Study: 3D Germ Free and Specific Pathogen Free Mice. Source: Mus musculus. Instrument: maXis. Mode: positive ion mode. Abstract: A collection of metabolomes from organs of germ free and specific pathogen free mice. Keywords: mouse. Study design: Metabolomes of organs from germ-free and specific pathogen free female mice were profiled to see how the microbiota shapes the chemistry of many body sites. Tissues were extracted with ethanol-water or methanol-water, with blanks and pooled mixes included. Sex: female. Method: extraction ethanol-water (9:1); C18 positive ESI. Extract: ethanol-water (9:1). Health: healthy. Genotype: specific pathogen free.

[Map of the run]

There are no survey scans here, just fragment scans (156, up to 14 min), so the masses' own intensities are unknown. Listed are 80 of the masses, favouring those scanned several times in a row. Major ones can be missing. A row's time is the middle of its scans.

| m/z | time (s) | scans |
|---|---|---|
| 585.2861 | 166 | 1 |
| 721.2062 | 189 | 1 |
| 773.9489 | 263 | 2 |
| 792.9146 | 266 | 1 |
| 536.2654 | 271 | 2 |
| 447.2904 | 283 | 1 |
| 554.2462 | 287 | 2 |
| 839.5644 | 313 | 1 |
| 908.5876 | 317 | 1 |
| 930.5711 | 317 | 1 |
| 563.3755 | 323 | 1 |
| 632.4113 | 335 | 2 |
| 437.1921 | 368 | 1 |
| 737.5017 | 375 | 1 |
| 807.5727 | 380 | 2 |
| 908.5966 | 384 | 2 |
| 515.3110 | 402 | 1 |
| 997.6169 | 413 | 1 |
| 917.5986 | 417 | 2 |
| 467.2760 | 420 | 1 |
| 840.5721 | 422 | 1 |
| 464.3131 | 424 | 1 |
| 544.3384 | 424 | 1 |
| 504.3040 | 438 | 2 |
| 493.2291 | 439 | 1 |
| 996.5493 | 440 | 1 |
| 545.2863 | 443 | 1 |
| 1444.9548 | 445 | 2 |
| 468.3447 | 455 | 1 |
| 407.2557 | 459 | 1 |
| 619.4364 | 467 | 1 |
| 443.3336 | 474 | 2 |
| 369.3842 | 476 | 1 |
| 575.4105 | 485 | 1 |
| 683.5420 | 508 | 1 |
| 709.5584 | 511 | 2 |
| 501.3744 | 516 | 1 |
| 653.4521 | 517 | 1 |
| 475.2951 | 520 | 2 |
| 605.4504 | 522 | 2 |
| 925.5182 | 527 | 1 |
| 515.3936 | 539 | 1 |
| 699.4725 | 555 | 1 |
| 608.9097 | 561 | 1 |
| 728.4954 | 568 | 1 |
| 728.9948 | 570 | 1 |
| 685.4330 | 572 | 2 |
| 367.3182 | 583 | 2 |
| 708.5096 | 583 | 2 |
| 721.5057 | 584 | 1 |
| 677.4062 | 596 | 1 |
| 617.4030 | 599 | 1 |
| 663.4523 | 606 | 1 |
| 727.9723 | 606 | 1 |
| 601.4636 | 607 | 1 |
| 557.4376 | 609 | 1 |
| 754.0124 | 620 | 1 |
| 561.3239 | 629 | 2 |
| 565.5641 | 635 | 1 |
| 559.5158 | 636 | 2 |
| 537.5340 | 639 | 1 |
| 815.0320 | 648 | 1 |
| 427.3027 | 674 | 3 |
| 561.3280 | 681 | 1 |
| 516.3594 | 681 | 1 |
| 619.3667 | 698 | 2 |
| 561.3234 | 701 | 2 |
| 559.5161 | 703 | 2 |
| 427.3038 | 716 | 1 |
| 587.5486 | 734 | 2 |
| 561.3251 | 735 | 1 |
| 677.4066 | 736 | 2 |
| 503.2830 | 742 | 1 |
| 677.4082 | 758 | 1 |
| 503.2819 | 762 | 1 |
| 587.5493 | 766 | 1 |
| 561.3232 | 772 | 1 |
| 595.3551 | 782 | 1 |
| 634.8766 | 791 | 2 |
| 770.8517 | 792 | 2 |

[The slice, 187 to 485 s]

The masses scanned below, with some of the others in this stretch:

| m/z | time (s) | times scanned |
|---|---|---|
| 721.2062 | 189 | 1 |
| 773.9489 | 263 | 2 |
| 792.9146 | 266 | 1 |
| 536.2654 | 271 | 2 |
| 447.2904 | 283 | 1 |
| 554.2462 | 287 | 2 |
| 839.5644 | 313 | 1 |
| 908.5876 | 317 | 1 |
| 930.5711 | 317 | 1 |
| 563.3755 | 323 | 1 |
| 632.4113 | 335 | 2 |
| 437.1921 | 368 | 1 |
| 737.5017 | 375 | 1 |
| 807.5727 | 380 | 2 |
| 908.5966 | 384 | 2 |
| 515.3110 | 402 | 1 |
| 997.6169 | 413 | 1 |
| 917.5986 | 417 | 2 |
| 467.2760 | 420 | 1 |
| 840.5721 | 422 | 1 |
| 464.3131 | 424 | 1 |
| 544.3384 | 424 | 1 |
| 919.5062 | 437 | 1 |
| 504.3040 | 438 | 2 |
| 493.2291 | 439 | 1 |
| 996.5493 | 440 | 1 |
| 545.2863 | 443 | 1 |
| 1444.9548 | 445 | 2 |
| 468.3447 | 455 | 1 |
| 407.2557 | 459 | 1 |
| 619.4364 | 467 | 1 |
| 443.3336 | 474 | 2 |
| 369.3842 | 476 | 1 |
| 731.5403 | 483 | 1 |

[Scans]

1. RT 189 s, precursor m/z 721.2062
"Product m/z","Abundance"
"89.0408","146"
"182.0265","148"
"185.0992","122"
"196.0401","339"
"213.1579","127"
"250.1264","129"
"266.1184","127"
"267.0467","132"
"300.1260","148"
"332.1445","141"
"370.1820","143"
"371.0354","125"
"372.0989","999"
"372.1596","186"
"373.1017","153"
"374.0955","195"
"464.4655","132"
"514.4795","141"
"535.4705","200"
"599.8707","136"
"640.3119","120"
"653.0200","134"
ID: Tentative composition C32H38N6NaO8S2+. This ion alone may not settle the call.
Peak assignments:
  m/z 213.1579 C9H22N2NaO2+
  m/z 182.0265 C8H8NO2S+

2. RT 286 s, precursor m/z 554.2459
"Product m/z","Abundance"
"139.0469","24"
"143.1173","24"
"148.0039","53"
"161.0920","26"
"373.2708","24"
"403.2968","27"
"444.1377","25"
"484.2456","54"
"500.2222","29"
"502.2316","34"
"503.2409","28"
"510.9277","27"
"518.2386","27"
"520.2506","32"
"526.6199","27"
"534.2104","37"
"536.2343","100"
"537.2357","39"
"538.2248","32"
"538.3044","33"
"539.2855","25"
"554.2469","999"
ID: Losses from the precursor: H2O to 536.2343. Fragments with one fitting formula: 161.0920 C6H13N2O3+.

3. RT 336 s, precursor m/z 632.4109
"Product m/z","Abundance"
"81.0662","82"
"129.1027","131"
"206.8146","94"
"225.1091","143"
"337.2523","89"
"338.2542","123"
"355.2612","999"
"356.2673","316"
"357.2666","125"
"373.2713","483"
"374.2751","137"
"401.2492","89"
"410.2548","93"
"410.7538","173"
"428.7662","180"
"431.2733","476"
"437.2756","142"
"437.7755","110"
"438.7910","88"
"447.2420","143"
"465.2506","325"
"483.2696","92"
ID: Fragments with one fitting formula: 129.1027 C6H13N2O+.

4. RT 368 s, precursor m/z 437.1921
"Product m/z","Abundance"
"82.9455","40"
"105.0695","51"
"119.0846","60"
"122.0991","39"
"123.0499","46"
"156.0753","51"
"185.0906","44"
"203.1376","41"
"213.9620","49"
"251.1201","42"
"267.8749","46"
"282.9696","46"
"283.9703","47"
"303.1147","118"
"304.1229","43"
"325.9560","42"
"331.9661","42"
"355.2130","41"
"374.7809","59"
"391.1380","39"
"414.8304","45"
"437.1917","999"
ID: Tentative composition C24H30NaO6+.

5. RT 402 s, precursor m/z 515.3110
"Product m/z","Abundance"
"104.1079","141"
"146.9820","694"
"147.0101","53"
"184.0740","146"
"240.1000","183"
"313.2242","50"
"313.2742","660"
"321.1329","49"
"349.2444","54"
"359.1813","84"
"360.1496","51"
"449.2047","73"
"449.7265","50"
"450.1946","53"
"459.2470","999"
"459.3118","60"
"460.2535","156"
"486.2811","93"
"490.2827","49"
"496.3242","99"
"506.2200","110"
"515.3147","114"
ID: Losses from the precursor: C4H8 to 459.2470. Fragments with one fitting formula: 104.1079 C5H14NO+.

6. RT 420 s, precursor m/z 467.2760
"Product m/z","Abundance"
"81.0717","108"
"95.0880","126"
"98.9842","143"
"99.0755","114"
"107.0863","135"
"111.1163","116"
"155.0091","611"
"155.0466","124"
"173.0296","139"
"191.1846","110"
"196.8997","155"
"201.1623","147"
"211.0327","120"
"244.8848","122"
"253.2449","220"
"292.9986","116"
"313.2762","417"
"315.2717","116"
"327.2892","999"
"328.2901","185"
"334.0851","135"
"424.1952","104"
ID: A weak lead: LPG 16:0, C22H45O9P, [M+H-H2O]+.

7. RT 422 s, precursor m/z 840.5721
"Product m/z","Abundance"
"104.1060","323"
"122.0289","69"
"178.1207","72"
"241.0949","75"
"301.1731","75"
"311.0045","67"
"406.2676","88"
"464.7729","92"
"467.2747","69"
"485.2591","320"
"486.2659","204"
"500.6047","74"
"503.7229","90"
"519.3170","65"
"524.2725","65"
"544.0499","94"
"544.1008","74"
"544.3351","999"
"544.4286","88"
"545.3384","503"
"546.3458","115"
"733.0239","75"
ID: Tentative composition C46H83NO10P+. This scan alone may not settle the call.
Peak assignments:
  m/z 467.2747 C22H44O8P+
  m/z 104.1060 C5H14NO+

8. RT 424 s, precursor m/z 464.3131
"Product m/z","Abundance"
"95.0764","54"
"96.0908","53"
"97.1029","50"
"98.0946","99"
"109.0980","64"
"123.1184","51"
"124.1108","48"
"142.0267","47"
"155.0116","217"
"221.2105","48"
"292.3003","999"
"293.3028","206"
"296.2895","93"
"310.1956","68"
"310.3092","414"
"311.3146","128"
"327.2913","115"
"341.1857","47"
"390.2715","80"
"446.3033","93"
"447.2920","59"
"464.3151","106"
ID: Likely the lipid LPE O-18:2 (C23H46NO6P, [M+H]+).
Peak assignments:
  m/z 464.3151 precursor
  m/z 446.3033 C23H45NO5P+ loss of H2O
  m/z 327.2913 C20H39O3+
  m/z 310.3092 C20H40NO+
  m/z 292.3003 C20H38N+
  m/z 142.0267 C2H9NO4P+

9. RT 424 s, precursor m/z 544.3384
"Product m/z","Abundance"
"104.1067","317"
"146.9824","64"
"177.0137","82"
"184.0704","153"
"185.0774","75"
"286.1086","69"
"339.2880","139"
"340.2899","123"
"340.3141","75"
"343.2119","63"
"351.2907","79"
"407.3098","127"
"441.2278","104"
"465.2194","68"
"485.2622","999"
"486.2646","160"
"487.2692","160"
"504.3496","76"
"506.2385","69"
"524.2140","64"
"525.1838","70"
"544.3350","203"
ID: Tentative composition C28H51NO7P+.

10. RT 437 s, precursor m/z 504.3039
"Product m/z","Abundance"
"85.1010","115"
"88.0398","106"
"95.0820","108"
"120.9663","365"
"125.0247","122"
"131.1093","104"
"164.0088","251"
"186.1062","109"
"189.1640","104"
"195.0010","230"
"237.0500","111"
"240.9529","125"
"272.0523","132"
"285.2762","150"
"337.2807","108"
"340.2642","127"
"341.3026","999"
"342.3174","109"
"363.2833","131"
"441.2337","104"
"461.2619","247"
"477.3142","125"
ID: Ion formula C23H48NNaO7P+; adduct and structure open. This scan alone may not settle the call.

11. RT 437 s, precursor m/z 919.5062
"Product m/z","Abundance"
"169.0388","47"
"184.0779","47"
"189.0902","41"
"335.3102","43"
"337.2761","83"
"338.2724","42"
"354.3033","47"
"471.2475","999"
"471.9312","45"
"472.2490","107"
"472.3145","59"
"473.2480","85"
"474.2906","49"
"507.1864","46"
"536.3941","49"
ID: Tentative composition C44H82NaO14P2+. This ion alone may not settle the call.
Peak assignments:
  m/z 189.0902 C12H13O2+

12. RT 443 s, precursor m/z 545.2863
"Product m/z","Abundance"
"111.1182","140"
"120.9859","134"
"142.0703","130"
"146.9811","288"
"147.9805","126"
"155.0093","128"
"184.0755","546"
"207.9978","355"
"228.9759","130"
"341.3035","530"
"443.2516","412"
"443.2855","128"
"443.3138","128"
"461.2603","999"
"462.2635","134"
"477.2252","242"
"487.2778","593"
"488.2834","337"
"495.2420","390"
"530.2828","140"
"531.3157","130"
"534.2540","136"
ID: Losses from the precursor: C5H8 to 477.2252.

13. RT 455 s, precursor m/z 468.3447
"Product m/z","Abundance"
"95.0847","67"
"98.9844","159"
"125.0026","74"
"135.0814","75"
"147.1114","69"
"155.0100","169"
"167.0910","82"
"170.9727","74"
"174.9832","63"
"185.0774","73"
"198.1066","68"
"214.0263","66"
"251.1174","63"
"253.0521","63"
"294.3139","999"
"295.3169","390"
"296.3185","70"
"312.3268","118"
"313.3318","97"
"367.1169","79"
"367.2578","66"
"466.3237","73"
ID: A weak lead: LPE O-18:0, C23H50NO6P, [M+H]+.
Peak assignments:
  m/z 312.3268 C20H42NO+
  m/z 294.3139 C20H40N+
  m/z 155.0100 C3H8O5P+
  m/z 135.0814 C9H11O+
  m/z 98.9844 H4O4P+
  m/z 95.0847 C7H11+

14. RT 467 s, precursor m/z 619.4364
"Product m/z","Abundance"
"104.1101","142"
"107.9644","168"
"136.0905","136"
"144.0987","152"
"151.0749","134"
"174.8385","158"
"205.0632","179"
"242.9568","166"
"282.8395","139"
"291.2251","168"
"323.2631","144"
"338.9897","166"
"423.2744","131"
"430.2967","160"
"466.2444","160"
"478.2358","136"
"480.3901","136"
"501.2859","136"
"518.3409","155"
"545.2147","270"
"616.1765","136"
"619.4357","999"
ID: Tentative composition C31H64NaO10+. This ion alone may not settle the call. Some main peaks are unassigned, so the spectrum may be mixed.

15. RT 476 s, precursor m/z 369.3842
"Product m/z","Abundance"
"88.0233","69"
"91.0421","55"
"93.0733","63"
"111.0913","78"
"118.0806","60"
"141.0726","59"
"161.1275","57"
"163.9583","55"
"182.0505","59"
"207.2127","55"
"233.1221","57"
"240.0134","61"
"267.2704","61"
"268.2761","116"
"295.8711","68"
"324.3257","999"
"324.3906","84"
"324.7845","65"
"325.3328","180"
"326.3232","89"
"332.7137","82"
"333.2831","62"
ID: C23H49N2O+; most likely C23H48N2O as [M+H]+. No structure assigned.
Peak assignments:
  m/z 324.3257 C21H42NO+ loss of C2H7N
  m/z 111.0913 C6H11N2+
Structure candidates for C23H48N2O [M+H]+, most likely first:
  0.47 Stearamidopropyl dimethylamine, CCCCCCCCCCCCCCCCCC(=O)NCCCN(C)C
  0.16 N-[3-(dimethylamino)propyl]-16-methylheptadecanamide, CC(C)CCCCCCCCCCCCCCC(=O)NCCCN(C)C
  0.37 not listed

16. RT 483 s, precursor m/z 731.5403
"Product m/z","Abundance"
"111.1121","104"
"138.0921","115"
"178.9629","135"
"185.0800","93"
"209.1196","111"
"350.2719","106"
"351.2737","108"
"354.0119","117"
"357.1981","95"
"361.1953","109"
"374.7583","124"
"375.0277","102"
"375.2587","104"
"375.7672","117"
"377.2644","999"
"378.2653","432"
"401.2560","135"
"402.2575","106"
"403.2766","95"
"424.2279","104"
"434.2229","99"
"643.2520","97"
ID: Tentative composition C42H76NaO8+. This scan alone may not settle the call.

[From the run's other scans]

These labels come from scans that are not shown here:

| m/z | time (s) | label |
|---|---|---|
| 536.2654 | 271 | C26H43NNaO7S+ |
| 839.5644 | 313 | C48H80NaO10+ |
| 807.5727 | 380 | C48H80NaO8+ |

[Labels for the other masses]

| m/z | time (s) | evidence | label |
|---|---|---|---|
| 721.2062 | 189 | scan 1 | tentatively C32H38N6NaO8S2+ |
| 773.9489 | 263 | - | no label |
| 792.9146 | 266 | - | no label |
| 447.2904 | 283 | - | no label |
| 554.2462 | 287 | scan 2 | no label |
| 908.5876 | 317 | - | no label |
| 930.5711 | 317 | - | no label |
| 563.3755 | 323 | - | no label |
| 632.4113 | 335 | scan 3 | no label |
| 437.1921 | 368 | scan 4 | tentatively C24H30NaO6+ |
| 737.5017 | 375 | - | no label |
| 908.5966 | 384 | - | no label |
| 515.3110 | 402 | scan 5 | no label |
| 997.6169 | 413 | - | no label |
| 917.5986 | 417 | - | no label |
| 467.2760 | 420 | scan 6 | tentatively LPG 16:0, C22H45O9P [M+H-H2O]+ |
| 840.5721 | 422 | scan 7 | tentatively C46H83NO10P+ |
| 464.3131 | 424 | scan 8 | likely LPE O-18:2, C23H46NO6P [M+H]+ |
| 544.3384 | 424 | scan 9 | tentatively C28H51NO7P+ |
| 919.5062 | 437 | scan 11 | tentatively C44H82NaO14P2+ |
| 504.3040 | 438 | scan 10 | probably C23H48NNaO7P+ |
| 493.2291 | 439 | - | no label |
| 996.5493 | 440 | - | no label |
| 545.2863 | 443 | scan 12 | no label |
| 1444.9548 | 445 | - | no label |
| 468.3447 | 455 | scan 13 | tentatively LPE O-18:0, C23H50NO6P [M+H]+ |
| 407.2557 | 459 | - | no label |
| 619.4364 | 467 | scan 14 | tentatively C31H64NaO10+ (the spectrum may be mixed) |
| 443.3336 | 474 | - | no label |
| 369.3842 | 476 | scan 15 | probably C23H48N2O [M+H]+ |
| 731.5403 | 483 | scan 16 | tentatively C42H76NaO8+ |